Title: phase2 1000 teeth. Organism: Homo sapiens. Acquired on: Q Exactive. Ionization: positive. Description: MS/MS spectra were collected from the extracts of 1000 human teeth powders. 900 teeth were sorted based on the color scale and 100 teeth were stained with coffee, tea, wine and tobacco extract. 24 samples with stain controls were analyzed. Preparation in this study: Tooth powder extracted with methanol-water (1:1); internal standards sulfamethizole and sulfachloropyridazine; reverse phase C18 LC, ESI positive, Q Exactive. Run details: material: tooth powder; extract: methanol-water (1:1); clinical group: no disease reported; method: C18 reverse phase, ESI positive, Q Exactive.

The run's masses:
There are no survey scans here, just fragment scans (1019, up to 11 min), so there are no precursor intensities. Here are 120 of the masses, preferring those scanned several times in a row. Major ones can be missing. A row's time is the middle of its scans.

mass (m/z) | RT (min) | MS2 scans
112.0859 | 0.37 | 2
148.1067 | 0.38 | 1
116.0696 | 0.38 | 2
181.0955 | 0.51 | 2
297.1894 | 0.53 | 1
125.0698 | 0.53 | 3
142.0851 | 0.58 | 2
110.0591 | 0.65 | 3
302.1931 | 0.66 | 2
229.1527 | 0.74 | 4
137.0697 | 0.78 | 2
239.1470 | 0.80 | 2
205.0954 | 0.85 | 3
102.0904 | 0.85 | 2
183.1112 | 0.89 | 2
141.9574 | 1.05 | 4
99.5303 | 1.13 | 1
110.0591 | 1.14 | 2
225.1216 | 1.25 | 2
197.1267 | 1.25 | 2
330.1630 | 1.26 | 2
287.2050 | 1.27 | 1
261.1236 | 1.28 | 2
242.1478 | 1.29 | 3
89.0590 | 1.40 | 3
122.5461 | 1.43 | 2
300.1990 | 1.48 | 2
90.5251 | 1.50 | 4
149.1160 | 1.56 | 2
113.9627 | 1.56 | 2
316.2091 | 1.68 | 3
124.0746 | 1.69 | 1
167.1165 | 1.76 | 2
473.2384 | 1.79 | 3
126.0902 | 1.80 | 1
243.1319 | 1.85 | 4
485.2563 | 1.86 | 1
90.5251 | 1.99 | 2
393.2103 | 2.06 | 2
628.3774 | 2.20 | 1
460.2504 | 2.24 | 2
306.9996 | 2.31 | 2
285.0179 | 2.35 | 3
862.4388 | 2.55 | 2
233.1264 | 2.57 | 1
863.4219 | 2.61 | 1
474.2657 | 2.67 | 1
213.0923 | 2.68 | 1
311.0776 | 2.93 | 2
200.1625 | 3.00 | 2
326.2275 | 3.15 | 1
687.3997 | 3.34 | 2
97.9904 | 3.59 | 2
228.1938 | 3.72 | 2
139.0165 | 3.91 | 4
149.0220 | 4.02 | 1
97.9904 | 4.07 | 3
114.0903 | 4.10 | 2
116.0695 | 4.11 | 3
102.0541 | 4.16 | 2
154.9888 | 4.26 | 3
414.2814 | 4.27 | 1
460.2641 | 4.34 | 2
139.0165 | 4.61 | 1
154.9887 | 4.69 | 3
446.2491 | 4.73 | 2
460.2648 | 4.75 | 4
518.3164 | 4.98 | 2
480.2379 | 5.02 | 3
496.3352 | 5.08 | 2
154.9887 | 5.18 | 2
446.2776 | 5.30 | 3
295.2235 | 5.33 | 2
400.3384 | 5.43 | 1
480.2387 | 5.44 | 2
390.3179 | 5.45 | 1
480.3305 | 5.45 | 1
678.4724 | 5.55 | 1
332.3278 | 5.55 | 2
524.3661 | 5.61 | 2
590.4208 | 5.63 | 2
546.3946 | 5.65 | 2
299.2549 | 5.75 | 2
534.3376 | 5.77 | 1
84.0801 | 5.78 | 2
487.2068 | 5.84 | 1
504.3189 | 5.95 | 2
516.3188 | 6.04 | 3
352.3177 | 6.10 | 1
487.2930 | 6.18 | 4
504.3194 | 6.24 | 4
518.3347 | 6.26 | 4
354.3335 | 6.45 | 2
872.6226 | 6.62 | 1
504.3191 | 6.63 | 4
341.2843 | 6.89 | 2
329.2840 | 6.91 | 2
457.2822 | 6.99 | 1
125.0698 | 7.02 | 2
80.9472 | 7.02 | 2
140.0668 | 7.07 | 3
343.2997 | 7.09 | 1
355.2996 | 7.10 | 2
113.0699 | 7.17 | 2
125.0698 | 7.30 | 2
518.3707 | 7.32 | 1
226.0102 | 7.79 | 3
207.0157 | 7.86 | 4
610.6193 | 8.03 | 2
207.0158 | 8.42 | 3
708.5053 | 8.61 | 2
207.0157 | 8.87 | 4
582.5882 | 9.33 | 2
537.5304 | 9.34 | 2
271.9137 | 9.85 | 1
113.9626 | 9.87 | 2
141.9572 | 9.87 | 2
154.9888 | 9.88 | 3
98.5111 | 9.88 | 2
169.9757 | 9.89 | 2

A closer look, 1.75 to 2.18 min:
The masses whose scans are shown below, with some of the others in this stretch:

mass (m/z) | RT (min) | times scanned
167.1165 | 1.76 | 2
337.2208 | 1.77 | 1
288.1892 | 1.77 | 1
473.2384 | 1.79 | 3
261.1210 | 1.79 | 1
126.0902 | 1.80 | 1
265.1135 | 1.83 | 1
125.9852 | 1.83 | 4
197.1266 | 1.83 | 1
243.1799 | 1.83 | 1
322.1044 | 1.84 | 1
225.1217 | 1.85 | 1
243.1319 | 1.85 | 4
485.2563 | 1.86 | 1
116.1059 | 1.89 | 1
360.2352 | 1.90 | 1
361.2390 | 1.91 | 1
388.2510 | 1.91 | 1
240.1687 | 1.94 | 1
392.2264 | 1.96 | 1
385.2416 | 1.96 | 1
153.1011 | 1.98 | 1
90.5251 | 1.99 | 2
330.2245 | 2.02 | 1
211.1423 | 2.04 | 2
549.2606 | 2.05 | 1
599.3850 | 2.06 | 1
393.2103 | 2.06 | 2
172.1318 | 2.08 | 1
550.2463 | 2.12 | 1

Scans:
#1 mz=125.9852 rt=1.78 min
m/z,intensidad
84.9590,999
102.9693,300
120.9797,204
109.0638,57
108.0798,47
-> Likely calcium adduct ion: CaC3H4NO2+.

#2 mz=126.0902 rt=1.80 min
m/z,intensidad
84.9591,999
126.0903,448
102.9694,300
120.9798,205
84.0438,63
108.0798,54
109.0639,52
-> Composition C7H12NO+; not identified further. Much of the strong signal is not assigned to this ion.

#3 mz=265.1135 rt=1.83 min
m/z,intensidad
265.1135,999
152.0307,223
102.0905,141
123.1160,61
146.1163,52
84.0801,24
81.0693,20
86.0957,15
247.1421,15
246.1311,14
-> C11H18N2NaO4+; most likely C11H18N2O4 as [M+Na]+. No structure assigned.
Possible structures for C11H18N2O4 [M+Na]+ (probability): 0.10 Pyroglutamylleucine, CC(C)CC(NC(=O)C1CCC(=O)N1)C(=O)O | 0.07 CC(C)CC1NC(=O)C(CCC(=O)O)NC1=O | 0.05 PyroglutamylIsoleucine, CCC(C)C(NC(=O)C1CCC(=O)N1)C(=O)O | 0.78 other
Peaks: 265.1135 = C11H18N2NaO4+ precursor | 152.0307 = C5H7NNaO3+ | 146.1163 = C7H16NO2+ | 123.1160 = C9H15+ | 102.0905 = C5H12NO+ | 86.0957 = C5H12N+ | 84.0801 = C5H10N+ | 81.0693 = C6H9+

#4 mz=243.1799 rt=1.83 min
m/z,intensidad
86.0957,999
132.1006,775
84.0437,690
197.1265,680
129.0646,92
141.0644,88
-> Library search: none. Tentative formulas, best first: C11H23N4O2+ 0.39. Fragments with one fitting formula: 141.0644 C6H9N2O2+, 132.1006 C6H14NO2+, 129.0646 C5H9N2O2+, 86.0957 C5H12N+, 84.0437 C4H6NO+. Often a marker: 86.0957 (leucine or isoleucine immonium), 84.0437 (glutamate or glutamine fragment); isomers are possible.

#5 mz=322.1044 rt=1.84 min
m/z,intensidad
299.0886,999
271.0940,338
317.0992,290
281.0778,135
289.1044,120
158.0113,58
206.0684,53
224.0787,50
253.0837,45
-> Likely metal adduct ion.

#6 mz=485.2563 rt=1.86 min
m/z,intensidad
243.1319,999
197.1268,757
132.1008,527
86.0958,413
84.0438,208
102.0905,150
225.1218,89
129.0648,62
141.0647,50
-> Elutes with scan 3, and together they fit one molecule, C11H18N2O4, as [M+Na]+ there and [2M+H]+ here. So this ion is probably C22H37N4O8+.
Peaks: 243.1319 = C11H19N2O4+ | 225.1218 = C11H17N2O3+ | 197.1268 = C10H17N2O2+ | 141.0647 = C6H9N2O2+ | 132.1008 = C6H14NO2+ | 129.0648 = C5H9N2O2+ | 102.0905 = C5H12NO+ | 86.0958 = C5H12N+ | 84.0438 = C4H6NO+

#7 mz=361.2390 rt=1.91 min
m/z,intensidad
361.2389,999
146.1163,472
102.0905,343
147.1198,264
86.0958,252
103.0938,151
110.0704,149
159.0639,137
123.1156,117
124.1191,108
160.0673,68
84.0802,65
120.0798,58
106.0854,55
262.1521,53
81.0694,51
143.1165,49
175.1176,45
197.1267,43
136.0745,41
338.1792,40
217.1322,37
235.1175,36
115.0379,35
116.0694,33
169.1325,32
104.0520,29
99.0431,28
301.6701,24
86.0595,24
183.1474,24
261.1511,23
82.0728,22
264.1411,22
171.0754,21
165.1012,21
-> C18H34NO6+; most likely C18H33NO6 as [M+H]+. No structure assigned. The selected precursor is its M+1 isotope peak.

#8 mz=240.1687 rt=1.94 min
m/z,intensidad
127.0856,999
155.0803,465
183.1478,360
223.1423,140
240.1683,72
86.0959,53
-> Composition C12H22N3O2+; not identified further. Likely class: Carboxylic acids and derivatives.
Peaks: 240.1683 = C12H22N3O2+ precursor | 223.1423 = C12H19N2O2+ (loss of NH3) | 183.1478 = C10H19N2O+ (loss of C2H3NO) | 155.0803 = C7H11N2O2+ (loss of C5H11N) | 127.0856 = C6H11N2O+ | 86.0959 = C5H12N+

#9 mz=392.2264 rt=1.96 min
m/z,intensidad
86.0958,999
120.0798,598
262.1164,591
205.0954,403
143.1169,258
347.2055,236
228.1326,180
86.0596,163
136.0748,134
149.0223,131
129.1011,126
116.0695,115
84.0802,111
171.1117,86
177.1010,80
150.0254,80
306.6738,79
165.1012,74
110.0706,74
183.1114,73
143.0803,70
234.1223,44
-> C19H30N5O4+; most likely C19H29N5O4 as [M+H]+. No structure assigned. This scan alone may not settle the call.
Peaks: 347.2055 = C18H27N4O3+ (loss of CH3NO) | 262.1164 = C13H16N3O3+ | 234.1223 = C12H16N3O2+ | 228.1326 = C10H18N3O3+ | 205.0954 = C11H13N2O2+ | 183.1114 = C9H15N2O2+ | 177.1010 = C10H13N2O+ | 171.1117 = C8H15N2O2+ | 165.1012 = C9H13N2O+ | 149.0223 = C8H5O3+ | 143.1169 = C7H15N2O+ | 143.0803 = C6H11N2O2+ | 136.0748 = C8H10NO+ | 129.1011 = C6H13N2O+ | 120.0798 = C8H10N+ | 116.0695 = C5H10NO2+ | 110.0706 = C5H8N3+ | 86.0958 = C5H12N+ | 86.0596 = C4H8NO+ | 84.0802 = C5H10N+

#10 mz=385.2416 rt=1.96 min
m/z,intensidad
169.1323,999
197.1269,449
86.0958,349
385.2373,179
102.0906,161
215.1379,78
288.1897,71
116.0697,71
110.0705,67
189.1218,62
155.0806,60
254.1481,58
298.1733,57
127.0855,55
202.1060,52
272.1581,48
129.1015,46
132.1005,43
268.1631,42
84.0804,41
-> C18H33N4O5+; most likely C18H32N4O5 as [M+H]+. No structure assigned. Likely class: Polypeptides.
Possible structures for C18H32N4O5 [M+H]+ (probability): 0.06 CCC(C)C(NC(=O)CNC(=O)C(NC(=O)C1CCCN1)C(C)C)C(=O)O (in silico) | 0.04 CC(C)CC(NC(=O)CNC(=O)C(NC(=O)C1CCCN1)C(C)C)C(=O)O (in silico) | 0.90 other
Peaks: 385.2373 = C18H33N4O5+ precursor | 298.1733 = C14H24N3O4+ (loss of C4H9NO) | 288.1897 = C13H26N3O4+ (loss of C5H7NO) | 272.1581 = C12H22N3O4+ | 268.1631 = C13H22N3O3+ | 254.1481 = C12H20N3O3+ | 215.1379 = C10H19N2O3+ | 202.1060 = C9H16NO4+ | 197.1269 = C10H17N2O2+ | 189.1218 = C8H17N2O3+ | 169.1323 = C9H17N2O+ | 155.0806 = C7H11N2O2+ | 132.1005 = C6H14NO2+ | 129.1015 = C6H13N2O+ | 127.0855 = C6H11N2O+ | 116.0697 = C5H10NO2+ | 110.0705 = C5H8N3+ | 102.0906 = C5H12NO+ | 86.0958 = C5H12N+ | 84.0804 = C5H10N+

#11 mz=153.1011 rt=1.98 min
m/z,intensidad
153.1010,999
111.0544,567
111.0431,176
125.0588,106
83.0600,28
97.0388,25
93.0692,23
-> Composition C8H13N2O+; not identified further.
Peaks: 153.1010 = C8H13N2O+ precursor | 111.0544 = C5H7N2O+ (loss of C3H6) | 97.0388 = C4H5N2O+ (loss of C4H8) | 93.0692 = C7H9+ (loss of CH4N2O) | 83.0600 = C4H7N2+ (loss of C4H6O)

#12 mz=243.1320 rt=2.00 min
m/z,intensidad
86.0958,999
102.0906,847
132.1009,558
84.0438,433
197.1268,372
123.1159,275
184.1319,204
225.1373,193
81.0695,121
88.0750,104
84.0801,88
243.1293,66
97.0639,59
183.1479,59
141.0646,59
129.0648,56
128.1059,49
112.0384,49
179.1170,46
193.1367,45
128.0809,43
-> Comes out with scan 3, and the two masses fit one molecule, C11H18N2O4, as [M+Na]+ there and [M+H]+ here. So this ion is probably C11H19N2O4+.
Possible structures (probability): 0.22 Pyroglutamylleucine, CC(C)CC(NC(=O)C1CCC(=O)N1)C(=O)O as [M+H]+ | 0.11 CC(C)CC1NC(=O)C(CCC(=O)O)NC1=O as [M+H]+ | 0.06 Glu-Leu, CC(C)CC(NC(=O)C(N)CCC(=O)O)C(=O)O as [M+H-H2O]+ | 0.04 PyroglutamylIsoleucine, CCC(C)C(NC(=O)C1CCC(=O)N1)C(=O)O as [M+H]+ | 0.57 other
Peaks: 243.1293 = C11H19N2O4+ precursor | 197.1268 = C10H17N2O2+ (loss of CH2O2) | 184.1319 = C10H18NO2+ (loss of CHNO2) | 179.1170 = C10H15N2O+ (loss of CH2O2 + H2O) | 141.0646 = C6H9N2O2+ | 132.1009 = C6H14NO2+ | 129.0648 = C5H9N2O2+ | 128.1059 = C7H14NO+ | 123.1159 = C9H15+ | 112.0384 = C5H6NO2+ | 102.0906 = C5H12NO+ | 97.0639 = C6H9O+ | 88.0750 = C4H10NO+ | 86.0958 = C5H12N+ | 84.0801 = C5H10N+ | 84.0438 = C4H6NO+ | 81.0695 = C6H9+

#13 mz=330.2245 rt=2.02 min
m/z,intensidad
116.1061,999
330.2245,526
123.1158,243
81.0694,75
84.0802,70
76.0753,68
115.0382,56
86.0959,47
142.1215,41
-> C17H32NO5+; most likely C17H31NO5 as [M+H]+. No structure assigned. Likely class: Fatty Acyls.
Possible structures for C17H31NO5 [M+H]+ (probability): 0.09 COCCN1C(C)(C)CC(OC(=O)CCCC(=O)O)CC1(C)C (in silico) | 0.06 COCCN1C(C)(C)CC(OC(=O)CCC(=O)OC)CC1(C)C (in silico) | 0.85 other
Peaks: 330.2245 = C17H32NO5+ precursor | 142.1215 = C8H16NO+ | 123.1158 = C9H15+ | 116.1061 = C6H14NO+ | 115.0382 = C5H7O3+ | 86.0959 = C5H12N+ | 84.0802 = C5H10N+ | 81.0694 = C6H9+ | 76.0753 = C3H10NO+

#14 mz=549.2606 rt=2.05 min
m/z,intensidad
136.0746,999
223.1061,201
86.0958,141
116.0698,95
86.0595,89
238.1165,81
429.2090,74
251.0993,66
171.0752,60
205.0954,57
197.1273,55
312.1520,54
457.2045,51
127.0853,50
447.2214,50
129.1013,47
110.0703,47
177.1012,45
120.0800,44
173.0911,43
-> C25H37N6O8+; most likely C25H36N6O8 as [M+H]+. No structure assigned. Likely class: Polypeptides. This scan alone may not settle the call.
Peaks: 457.2045 = C23H29N4O6+ (loss of C2H8N2O2) | 429.2090 = C22H29N4O5+ | 312.1520 = C14H22N3O5+ | 238.1165 = C11H16N3O3+ | 223.1061 = C11H15N2O3+ | 205.0954 = C11H13N2O2+ | 197.1273 = C10H17N2O2+ | 177.1012 = C10H13N2O+ | 173.0911 = C7H13N2O3+ | 171.0752 = C7H11N2O3+ | 136.0746 = C8H10NO+ | 129.1013 = C6H13N2O+ | 127.0853 = C6H11N2O+ | 120.0800 = C8H10N+ | 116.0698 = C5H10NO2+ | 110.0703 = C5H8N3+ | 86.0958 = C5H12N+ | 86.0595 = C4H8NO+

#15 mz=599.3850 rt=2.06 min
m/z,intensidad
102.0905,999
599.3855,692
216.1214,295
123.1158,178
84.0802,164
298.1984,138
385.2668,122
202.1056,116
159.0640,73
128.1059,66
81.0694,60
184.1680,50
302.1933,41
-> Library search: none. Tentative formulas, best first: C31H55N2O9+ 0.57. Under C31H55N2O9+: fragment formulas: 385.2668 C20H37N2O5+, 302.1933 C15H28NO5+, 298.1984 C16H28NO4+, 216.1214 C10H18NO4+, 202.1056 C9H16NO4+, 184.1680 C11H22NO+, 159.0640 C7H11O4+, 128.1059 C7H14NO+, 123.1158 C9H15+, 102.0905 C5H12NO+, 84.0802 C5H10N+, 81.0694 C6H9+.

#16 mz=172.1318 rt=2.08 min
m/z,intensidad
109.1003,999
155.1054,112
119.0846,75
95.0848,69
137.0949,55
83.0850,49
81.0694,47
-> C9H18NO2+; most likely C9H14O2 as [M+NH4]+. No structure assigned.
Peaks: 155.1054 = C9H15O2+ (loss of NH3) | 137.0949 = C9H13O+ (loss of H2O + NH3) | 119.0846 = C9H11+ (loss of 2 H2O + NH3) | 109.1003 = C8H13+ (loss of CH5NO2) | 95.0848 = C7H11+ (loss of C2H7NO2) | 83.0850 = C6H11+ (loss of C3H7NO2) | 81.0694 = C6H9+ (loss of C3H9NO2)

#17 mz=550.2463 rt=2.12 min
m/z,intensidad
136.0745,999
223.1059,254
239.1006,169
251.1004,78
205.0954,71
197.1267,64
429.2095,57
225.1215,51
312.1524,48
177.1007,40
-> C25H36N5O9+; most likely C25H35N5O9 as [M+H]+. No structure assigned.
Possible structures for C25H35N5O9 [M+H]+ (probability): 0.12 CC(C)CC(NC(=O)C1CCC(=O)N1)C(=O)NC(CO)C(=O)NC(Cc1ccc(O)cc1)C(=O)NCC(=O)O (in silico) | 0.04 CCC(C)C(NC(=O)C1CCC(=O)N1)C(=O)NC(CO)C(=O)NC(Cc1ccc(O)cc1)C(=O)NCC(=O)O (in silico) | 0.84 other
Peaks: 312.1524 = C14H22N3O5+ | 251.1004 = C12H15N2O4+ | 239.1006 = C11H15N2O4+ | 225.1215 = C11H17N2O3+ | 223.1059 = C11H15N2O3+ | 205.0954 = C11H13N2O2+ | 197.1267 = C10H17N2O2+ | 177.1007 = C10H13N2O+ | 136.0745 = C8H10NO+

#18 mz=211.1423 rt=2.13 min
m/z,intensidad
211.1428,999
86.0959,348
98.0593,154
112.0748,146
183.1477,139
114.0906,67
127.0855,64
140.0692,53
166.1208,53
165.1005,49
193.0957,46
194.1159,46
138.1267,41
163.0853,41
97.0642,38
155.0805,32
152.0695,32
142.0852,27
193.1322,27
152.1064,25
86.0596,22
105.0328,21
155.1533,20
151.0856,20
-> C11H19N2O2+; most likely C11H18N2O2 as [M+H]+. No structure assigned.
Possible structures for C11H18N2O2 [M+H]+ (probability): 0.48 Cyclo(proline-leucine), CC(C)CC1NC(=O)C2CCCN2C1=O | 0.05 CC(C)CC1C(=O)NC2CCCC(=O)N21 | 0.04 CC(C)CC1C(=O)NC2CCCN2C1=O | 0.43 other
Peaks: 211.1428 = C11H19N2O2+ precursor | 194.1159 = C11H16NO2+ (loss of NH3) | 193.1322 = C11H17N2O+ (loss of H2O) | 183.1477 = C10H19N2O+ (loss of CO) | 166.1208 = C10H16NO+ (loss of CH3NO) | 165.1005 = C9H13N2O+ (loss of C2H6O) | 163.0853 = C9H11N2O+ | 155.1533 = C9H19N2+ (loss of C2O2) | 155.0805 = C7H11N2O2+ (loss of C4H8) | 152.1064 = C9H14NO+ (loss of C2H5NO) | 152.0695 = C8H10NO2+ (loss of C3H9N) | 151.0856 = C8H11N2O+ (loss of C3H8O) | 142.0852 = C7H12NO2+ (loss of C4H7N) | 140.0692 = C7H10NO2+ (loss of C4H9N) | 138.1267 = C9H16N+ (loss of C2H3NO2) | 127.0855 = C6H11N2O+ (loss of C5H8O) | 114.0906 = C6H12NO+ (loss of C5H7NO) | 112.0748 = C6H10NO+ (loss of C5H9NO) | 105.0328 = C7H5O+ | 98.0593 = C5H8NO+ | 97.0642 = C6H9O+ | 86.0959 = C5H12N+ | 86.0596 = C4H8NO+

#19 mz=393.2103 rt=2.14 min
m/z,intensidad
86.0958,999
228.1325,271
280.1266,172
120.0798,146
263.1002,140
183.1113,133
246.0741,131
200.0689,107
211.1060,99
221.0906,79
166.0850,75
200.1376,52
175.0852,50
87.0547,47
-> [M+H]+ of C19H28N4O5; a weak lead is Leu-Asn-Phe, CC(C)CC(N)C(=O)NC(CC(N)=O)C(=O)NC(Cc1ccccc1)C(=O)O or something close to it.
Possible structures for C19H28N4O5 [M+H]+ (probability): 0.30 Leu-Asn-Phe, CC(C)CC(N)C(=O)NC(CC(N)=O)C(=O)NC(Cc1ccccc1)C(=O)O | 0.10 Ile-Asn-Phe, CCC(C)C(N)C(=O)NC(CC(N)=O)C(=O)NC(Cc1ccccc1)C(=O)O | 0.60 other
Peaks: 280.1266 = C13H18N3O4+ | 263.1002 = C13H15N2O4+ | 246.0741 = C13H12NO4+ | 228.1325 = C10H18N3O3+ | 221.0906 = C11H13N2O3+ | 211.1060 = C10H15N2O3+ | 200.1376 = C9H18N3O2+ | 200.0689 = C12H10NO2+ | 183.1113 = C9H15N2O2+ | 175.0852 = C10H11N2O+ | 166.0850 = C9H12NO2+ | 120.0798 = C8H10N+ | 87.0547 = C3H7N2O+ | 86.0958 = C5H12N+

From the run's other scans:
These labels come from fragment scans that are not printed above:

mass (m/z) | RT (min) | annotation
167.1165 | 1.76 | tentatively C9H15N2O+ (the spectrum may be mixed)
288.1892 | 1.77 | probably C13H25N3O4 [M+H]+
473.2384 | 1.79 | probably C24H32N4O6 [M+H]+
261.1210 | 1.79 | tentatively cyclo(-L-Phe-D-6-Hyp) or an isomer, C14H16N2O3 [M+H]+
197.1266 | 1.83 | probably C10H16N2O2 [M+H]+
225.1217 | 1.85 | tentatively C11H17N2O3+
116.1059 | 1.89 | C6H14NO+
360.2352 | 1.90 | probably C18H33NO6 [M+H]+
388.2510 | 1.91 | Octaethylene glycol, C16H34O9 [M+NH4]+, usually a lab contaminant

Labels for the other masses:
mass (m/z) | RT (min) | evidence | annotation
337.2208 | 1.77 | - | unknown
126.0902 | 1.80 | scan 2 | probably C7H12NO+ (the spectrum may be mixed)
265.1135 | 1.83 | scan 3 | probably C11H18N2O4 [M+Na]+
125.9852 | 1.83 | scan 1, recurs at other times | probably a calcium adduct ion (perhaps background, or a peak's tail)
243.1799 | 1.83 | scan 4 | unknown
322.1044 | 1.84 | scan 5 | probably a metal adduct ion
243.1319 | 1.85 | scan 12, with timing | probably [M+H]+ of the molecule that gives 265.1135 (C11H18N2O4)
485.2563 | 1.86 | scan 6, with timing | probably [2M+H]+ of the molecule that gives 265.1135 (C11H18N2O4)
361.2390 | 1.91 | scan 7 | perhaps an isotope peak of C18H34NO6+
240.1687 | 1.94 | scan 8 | C12H22N3O2+
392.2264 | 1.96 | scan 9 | probably C19H29N5O4 [M+H]+
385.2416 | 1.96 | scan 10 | probably C18H32N4O5 [M+H]+
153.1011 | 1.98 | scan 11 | C8H13N2O+
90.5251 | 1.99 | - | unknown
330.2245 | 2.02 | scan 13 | probably C17H31NO5 [M+H]+
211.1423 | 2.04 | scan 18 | probably C11H18N2O2 [M+H]+
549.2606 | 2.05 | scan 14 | probably C25H36N6O8 [M+H]+
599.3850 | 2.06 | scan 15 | unknown
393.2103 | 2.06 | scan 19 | tentatively Leu-Asn-Phe or an isomer, C19H28N4O5 [M+H]+
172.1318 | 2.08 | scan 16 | probably C9H14O2 [M+NH4]+
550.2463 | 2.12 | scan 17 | probably C25H35N5O9 [M+H]+

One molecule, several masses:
- At 1.83 min, 3 masses probably come from one molecule, C11H18N2O4: 265.1135 [M+Na]+, 243.1319 [M+H]+ and 485.2563 [2M+H]+.